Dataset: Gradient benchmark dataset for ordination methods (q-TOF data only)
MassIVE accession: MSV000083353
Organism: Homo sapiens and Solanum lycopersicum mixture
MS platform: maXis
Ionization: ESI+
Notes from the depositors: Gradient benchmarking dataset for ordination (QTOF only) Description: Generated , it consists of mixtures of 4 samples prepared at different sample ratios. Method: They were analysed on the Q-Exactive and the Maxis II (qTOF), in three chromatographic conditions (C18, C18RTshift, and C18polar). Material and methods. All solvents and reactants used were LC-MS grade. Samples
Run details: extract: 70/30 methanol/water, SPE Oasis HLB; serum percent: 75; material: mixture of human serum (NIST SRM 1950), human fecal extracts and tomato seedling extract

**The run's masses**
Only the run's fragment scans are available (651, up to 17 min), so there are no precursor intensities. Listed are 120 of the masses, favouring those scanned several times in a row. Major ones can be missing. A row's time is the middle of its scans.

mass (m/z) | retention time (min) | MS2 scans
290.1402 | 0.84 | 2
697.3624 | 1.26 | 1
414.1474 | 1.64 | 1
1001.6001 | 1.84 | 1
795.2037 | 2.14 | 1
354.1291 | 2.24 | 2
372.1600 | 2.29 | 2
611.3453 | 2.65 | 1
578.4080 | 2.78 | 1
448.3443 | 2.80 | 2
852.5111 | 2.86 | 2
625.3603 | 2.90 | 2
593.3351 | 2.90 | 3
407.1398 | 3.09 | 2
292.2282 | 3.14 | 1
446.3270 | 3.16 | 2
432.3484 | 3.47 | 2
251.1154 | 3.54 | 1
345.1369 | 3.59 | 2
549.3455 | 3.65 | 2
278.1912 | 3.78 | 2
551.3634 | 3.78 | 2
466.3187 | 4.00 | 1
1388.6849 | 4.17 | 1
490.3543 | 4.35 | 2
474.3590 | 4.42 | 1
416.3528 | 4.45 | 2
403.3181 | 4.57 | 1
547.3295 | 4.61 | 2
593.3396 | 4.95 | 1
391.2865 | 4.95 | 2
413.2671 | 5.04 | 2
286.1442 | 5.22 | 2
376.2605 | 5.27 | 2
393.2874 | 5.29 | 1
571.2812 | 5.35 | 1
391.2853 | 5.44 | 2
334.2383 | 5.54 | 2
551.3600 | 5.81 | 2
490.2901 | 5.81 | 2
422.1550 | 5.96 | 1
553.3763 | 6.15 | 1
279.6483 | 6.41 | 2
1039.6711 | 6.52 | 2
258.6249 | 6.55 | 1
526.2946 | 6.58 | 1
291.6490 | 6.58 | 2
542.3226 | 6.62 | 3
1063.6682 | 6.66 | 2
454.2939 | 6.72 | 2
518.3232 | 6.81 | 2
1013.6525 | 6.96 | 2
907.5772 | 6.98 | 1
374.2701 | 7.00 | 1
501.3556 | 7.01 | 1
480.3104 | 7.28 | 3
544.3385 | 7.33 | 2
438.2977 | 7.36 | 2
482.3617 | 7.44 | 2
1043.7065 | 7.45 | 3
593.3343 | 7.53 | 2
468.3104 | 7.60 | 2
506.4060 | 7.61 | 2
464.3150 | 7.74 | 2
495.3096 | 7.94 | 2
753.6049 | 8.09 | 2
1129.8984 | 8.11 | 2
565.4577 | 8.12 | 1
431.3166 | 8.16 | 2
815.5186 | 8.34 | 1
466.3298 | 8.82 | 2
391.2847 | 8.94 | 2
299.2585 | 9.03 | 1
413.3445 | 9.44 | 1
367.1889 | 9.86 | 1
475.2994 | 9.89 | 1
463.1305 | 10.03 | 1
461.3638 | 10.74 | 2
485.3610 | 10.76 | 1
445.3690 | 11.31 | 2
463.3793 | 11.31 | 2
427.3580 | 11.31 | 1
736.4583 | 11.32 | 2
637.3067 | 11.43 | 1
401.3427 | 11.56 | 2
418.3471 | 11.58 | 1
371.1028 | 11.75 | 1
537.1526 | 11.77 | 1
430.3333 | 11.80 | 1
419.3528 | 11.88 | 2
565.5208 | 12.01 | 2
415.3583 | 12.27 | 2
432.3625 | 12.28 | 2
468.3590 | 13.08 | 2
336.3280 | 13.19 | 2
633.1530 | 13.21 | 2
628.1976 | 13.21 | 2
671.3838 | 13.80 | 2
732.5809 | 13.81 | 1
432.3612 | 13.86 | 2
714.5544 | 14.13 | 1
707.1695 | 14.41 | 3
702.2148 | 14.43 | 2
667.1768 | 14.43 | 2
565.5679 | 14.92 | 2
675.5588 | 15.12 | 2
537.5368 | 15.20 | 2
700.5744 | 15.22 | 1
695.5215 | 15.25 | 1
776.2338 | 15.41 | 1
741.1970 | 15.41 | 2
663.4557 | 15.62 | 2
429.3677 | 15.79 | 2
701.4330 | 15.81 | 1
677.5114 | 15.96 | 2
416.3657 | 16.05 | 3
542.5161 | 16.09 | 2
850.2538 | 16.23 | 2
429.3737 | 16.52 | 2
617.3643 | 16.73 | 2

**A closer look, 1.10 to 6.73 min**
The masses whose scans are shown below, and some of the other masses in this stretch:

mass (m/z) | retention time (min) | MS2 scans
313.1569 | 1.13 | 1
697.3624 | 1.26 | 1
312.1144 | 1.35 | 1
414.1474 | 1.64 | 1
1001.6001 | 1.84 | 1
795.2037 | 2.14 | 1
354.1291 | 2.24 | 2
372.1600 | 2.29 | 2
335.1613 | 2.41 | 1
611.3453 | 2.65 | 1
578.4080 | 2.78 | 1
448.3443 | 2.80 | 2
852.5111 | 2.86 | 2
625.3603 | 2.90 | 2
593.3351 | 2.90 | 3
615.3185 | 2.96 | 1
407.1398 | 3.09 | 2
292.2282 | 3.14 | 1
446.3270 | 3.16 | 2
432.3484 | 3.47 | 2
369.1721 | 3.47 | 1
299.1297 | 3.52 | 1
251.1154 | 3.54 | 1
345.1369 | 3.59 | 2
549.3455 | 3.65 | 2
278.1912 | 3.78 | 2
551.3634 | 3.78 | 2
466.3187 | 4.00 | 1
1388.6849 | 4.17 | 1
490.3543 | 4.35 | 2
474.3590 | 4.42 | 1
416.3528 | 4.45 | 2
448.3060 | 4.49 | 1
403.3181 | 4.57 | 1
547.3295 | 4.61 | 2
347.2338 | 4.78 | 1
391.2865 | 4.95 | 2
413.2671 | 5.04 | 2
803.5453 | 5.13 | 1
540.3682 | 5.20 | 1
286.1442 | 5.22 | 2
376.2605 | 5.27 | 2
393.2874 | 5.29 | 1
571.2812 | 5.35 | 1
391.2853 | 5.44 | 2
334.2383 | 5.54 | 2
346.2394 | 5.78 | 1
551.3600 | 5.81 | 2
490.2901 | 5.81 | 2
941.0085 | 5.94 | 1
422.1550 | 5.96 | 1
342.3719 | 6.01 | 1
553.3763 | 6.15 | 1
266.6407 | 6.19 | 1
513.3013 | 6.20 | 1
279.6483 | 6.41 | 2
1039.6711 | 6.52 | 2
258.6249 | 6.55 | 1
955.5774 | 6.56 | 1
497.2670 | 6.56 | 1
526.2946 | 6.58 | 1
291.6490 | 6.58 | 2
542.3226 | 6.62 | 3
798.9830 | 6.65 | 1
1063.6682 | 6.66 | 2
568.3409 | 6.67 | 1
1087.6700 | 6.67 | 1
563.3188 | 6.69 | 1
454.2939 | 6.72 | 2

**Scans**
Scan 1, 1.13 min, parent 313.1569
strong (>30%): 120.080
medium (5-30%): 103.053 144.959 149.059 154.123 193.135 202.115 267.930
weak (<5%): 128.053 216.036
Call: Assigned ions: 193.135 C11H17N2O+, 154.123 C9H16NO+, 149.059 C9H9O2+, 120.080 C8H10N+. [M+H]+ of C18H20N2O3; a weak lead is Phe-Phe, NC(Cc1ccccc1)C(=O)NC(Cc1ccccc1)C(=O)O or something close to it. Class: Carboxylic acids and derivatives.

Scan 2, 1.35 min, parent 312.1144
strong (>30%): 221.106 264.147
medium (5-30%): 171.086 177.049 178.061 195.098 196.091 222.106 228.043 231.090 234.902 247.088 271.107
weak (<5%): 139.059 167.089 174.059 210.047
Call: Formula: undetermined. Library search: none.

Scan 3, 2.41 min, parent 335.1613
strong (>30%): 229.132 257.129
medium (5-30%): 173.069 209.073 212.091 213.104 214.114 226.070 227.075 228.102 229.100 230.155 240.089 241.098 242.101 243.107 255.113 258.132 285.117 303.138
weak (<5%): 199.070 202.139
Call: Fragments: 257.129 C15H17N2O2+, 229.132 C14H17N2O+. Ion C17H23N2O5+, likely [M+H]+ of C17H22N2O5; structure open.

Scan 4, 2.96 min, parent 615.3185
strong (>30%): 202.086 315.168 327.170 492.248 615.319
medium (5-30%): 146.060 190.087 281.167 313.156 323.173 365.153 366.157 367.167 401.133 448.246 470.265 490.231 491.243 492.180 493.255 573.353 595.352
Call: Fragments: 366.157 C22H21N3NaO+, 365.153 C24H22NaO2+, 281.167 C18H21N2O+, 202.086 C12H12NO2+, 190.087 C11H12NO2+, 146.060 C9H8NO+. Ion C33H44N4NaO6+, likely [M+Na]+ of C33H44N4O6; structure open. Class: Tetrapyrroles and derivatives.
Chance of each structure for C33H44N4O6 [M+Na]+: Urobilinogen, CCC1=C(C)C(Cc2[nH]c(Cc3[nH]c(CC4NC(=O)C(C)=C4CC)c(C)c3CCC(=O)O)c(CCC(=O)O)c2C)NC1=O 0.52; CCC1=C(C)C(Cc2[nH]c(Cc3[nH]c(CC4NC(=O)C(CC)=C4C)c(C)c3CCC(=O)O)c(CCC(=O)O)c2C)NC1=O 0.07; other 0.41

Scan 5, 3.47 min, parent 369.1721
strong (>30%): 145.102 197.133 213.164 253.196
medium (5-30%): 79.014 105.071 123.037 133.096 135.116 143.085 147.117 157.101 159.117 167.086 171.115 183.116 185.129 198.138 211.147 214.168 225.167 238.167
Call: Peaks explained: 213.164 C16H21+, 197.133 C15H17+. C19H28O5S, [M+H]+: dehydroepiandrosterone sulfate or an isomer (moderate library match). CC12CCC3C(CC=C4CC(OS(=O)(=O)O)CCC43C)C1CCC2=O. Class: Steroids and steroid derivatives.

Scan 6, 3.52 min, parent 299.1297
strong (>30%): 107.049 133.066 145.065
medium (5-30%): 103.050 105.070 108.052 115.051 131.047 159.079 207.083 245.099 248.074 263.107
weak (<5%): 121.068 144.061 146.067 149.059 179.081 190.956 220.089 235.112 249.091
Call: Fragment formulas: 145.065 C10H9O+, 133.066 C9H9O+, 107.049 C7H7O+. Ion C18H19O4+, likely [M+H]+ of C18H18O4; structure open.

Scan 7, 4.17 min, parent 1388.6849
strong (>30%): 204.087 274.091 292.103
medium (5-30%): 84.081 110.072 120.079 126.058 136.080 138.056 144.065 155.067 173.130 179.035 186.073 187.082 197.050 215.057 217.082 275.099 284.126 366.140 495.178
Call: Small ions: 138.056 C7H8NO2+, 84.081 C5H10N+. Formula: undetermined. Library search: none.

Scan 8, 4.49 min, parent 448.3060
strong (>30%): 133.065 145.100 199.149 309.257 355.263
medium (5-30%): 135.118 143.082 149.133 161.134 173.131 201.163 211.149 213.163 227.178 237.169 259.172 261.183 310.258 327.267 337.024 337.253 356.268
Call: Composition C26H42NO5+; not identified further. Class: Steroids and steroid derivatives.

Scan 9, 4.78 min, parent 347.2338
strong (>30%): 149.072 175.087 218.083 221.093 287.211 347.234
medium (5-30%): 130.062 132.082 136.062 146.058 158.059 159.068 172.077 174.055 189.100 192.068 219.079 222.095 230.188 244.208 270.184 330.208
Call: Fragment formulas: 221.093 C11H13N2O3+, 218.083 C12H12NO3+, 175.087 C10H11N2O+. Ion C20H31N2O3+, likely [M+H]+ of C20H30N2O3; structure open.

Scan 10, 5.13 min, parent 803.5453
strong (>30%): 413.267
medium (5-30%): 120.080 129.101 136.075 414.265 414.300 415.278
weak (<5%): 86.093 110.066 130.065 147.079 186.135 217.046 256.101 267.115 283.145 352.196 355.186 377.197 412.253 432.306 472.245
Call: Composition C48H76NaO8+; not identified further.

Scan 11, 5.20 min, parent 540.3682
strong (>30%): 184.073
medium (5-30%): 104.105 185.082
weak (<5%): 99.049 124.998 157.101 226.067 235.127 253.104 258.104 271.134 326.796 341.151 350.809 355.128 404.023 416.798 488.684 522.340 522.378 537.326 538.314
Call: Peaks explained: 185.082 C9H13O4+, 184.073 C5H15NO4P+. Ion C26H55NO8P+, likely [M+H]+ of C26H54NO8P; structure open. Class: Glycerophospholipids.

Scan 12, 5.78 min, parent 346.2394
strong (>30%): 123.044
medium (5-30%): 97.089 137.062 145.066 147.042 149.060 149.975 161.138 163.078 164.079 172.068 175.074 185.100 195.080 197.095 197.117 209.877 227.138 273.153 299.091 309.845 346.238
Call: Peaks explained: 149.060 C9H9O2+, 123.044 C7H7O2+. Composition C21H32NO3+; not identified further.

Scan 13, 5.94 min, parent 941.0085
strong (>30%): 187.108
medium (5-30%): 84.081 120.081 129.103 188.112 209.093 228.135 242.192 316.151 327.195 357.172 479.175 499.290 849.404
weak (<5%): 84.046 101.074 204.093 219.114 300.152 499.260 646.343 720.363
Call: Small ions: 120.081 C8H10N+, 84.081 C5H10N+. Formula: undetermined. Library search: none.

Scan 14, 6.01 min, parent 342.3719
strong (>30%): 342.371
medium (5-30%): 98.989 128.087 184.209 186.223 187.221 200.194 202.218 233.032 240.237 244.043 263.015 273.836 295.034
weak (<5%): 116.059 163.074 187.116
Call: Tentative composition C22H48NO+. A better scan would help confirm this.

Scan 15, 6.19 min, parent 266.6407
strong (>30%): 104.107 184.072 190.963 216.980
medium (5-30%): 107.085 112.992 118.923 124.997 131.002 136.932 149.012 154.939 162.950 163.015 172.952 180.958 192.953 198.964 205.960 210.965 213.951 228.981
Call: Formula: undetermined. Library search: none.

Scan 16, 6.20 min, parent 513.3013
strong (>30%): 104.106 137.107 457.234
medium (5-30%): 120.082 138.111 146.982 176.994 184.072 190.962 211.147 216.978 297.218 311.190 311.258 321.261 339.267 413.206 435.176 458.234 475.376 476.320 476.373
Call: Small ions: 137.107 C8H13N2+, 104.106 C5H14NO+. Formula: undetermined. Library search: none.

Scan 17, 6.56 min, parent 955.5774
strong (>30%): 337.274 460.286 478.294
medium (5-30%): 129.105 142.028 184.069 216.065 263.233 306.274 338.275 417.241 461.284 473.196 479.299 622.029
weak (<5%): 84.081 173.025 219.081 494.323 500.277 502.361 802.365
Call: Peaks explained: 337.274 C21H37O3+, 263.233 C13H31N2O3+, 84.081 C5H10N+. Tentative composition C46H89N2O14P2+. Class: Glycerophospholipids.

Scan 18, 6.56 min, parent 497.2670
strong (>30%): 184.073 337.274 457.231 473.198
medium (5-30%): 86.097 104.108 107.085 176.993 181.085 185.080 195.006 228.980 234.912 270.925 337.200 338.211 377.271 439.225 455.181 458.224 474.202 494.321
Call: Small ions: 107.085 C8H11+, 104.108 C5H14NO+, 86.097 C5H12N+. Formula: undetermined. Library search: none.

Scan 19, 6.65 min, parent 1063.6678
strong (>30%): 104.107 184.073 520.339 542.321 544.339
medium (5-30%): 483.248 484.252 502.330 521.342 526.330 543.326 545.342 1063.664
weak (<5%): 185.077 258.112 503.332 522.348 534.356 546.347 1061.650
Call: Tentative composition C52H100N2NaO14P2+. What was isolated is the M+2 isotope of that ion.

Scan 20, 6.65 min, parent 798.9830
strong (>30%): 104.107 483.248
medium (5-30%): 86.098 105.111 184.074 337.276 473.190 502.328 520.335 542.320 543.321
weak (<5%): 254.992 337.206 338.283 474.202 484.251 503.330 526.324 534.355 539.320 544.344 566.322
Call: Small ions: 104.107 C5H14NO+, 86.098 C5H12N+. Formula: undetermined. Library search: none.

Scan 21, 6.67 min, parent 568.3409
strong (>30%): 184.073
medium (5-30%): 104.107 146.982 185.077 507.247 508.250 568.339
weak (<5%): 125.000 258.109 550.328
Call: Assigned ions: 184.073 C5H15NO4P+, 125.000 C2H6O4P+, 104.107 C5H14NO+. Likely the lipid LPC 22:6 (C30H50NO7P, [M+H]+).

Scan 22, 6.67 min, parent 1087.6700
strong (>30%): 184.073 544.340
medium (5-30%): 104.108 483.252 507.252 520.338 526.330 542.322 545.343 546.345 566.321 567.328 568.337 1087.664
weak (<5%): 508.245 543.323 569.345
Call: Fragment formulas: 184.073 C5H15NO4P+, 104.108 C5H14NO+. Composition C56H101N2O14P2+; not identified further. Some main peaks are unassigned, so the spectrum may be mixed.

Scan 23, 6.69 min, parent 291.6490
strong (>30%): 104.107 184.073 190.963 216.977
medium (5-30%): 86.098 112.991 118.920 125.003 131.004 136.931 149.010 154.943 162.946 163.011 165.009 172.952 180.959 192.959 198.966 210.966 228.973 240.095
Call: Small ions: 86.098 C5H12N+. Formula: undetermined. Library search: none.

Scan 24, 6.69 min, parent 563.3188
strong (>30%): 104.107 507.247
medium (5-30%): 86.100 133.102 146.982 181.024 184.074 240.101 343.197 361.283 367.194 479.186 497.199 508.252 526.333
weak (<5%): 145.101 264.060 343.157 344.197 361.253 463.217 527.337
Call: Small ions: 133.102 C10H13+, 104.107 C5H14NO+. Formula: undetermined. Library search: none.

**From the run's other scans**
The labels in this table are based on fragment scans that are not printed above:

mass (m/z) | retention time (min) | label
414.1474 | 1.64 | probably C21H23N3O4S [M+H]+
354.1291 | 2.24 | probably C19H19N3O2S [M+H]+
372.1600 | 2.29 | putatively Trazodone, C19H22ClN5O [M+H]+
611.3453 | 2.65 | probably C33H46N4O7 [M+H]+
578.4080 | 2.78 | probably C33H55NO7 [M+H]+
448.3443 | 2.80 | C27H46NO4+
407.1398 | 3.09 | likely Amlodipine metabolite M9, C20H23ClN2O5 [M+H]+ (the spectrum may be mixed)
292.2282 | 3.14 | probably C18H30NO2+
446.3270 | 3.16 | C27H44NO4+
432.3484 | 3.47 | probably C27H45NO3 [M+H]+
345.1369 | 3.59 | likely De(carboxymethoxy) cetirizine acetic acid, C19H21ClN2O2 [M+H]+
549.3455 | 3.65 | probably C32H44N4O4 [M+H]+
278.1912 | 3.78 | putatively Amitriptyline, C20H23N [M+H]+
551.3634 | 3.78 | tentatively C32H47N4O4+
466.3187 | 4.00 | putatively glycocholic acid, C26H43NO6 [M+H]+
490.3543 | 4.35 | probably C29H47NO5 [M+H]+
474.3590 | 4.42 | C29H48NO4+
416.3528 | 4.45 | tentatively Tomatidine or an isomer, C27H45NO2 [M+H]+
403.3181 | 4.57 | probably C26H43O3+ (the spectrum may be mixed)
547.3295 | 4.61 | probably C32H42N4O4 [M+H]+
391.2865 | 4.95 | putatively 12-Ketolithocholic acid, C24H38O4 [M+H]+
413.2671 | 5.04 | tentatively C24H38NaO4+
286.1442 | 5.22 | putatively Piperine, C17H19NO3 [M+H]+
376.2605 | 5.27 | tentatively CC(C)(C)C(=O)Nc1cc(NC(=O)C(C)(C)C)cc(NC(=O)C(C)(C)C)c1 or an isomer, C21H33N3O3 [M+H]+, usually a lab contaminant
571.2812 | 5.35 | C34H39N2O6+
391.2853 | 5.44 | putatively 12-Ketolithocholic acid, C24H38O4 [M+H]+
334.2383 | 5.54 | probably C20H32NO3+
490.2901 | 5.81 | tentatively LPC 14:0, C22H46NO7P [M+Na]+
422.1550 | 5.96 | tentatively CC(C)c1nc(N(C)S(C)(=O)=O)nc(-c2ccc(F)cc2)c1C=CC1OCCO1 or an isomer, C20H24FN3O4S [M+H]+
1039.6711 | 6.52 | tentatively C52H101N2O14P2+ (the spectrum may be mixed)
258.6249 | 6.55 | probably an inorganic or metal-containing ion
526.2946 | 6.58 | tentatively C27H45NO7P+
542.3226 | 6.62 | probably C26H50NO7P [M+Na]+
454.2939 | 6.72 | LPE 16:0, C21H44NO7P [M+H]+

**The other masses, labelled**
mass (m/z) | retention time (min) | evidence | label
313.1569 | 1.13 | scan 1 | tentatively Phe-Phe or an isomer, C18H20N2O3 [M+H]+
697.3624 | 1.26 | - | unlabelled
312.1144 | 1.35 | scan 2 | unlabelled
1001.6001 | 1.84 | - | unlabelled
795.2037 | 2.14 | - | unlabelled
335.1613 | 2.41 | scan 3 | probably C17H22N2O5 [M+H]+
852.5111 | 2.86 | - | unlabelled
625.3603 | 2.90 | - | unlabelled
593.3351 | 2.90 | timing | probably [M+H]+ of the molecule that gives 615.3185 (C33H44N4O6)
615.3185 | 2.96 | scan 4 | probably C33H44N4O6 [M+Na]+
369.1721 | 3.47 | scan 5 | tentatively dehydroepiandrosterone sulfate or an isomer, C19H28O5S [M+H]+
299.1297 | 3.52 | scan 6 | probably C18H18O4 [M+H]+
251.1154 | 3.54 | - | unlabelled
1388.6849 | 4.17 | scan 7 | unlabelled
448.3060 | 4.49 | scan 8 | C26H42NO5+
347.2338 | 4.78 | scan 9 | probably C20H30N2O3 [M+H]+
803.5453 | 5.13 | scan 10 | C48H76NaO8+
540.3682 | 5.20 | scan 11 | probably C26H54NO8P [M+H]+
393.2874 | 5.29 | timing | probably [M+NH4]+ of the molecule that gives 376.2605 (C21H33N3O3), usually a lab contaminant
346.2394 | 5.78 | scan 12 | C21H32NO3+
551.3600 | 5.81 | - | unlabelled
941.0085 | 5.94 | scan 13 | unlabelled
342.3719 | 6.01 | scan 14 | tentatively C22H48NO+
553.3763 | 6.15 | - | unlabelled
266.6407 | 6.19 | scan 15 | unlabelled
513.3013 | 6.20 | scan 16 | unlabelled
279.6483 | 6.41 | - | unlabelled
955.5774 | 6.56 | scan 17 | tentatively C46H89N2O14P2+
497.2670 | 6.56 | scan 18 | unlabelled
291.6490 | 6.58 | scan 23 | unlabelled
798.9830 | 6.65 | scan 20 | unlabelled
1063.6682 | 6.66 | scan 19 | perhaps an isotope peak of C52H100N2NaO14P2+
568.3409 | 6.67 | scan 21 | likely LPC 22:6, C30H50NO7P [M+H]+
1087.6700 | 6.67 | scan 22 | probably C56H101N2O14P2+ (the spectrum may be mixed)
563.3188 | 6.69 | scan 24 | unlabelled

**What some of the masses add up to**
- At 2.96 min, 2 masses probably come from one molecule, C33H44N4O6: 615.3185 [M+Na]+ and 593.3351 [M+H]+.
- At 5.27 min, 2 masses probably come from one molecule, tentatively CC(C)(C)C(=O)Nc1cc(NC(=O)C(C)(C)C)cc(NC(=O)C(C)(C)C)c1 or an isomer (C21H33N3O3), usually a lab contaminant: 376.2605 [M+H]+ and 393.2874 [M+NH4]+.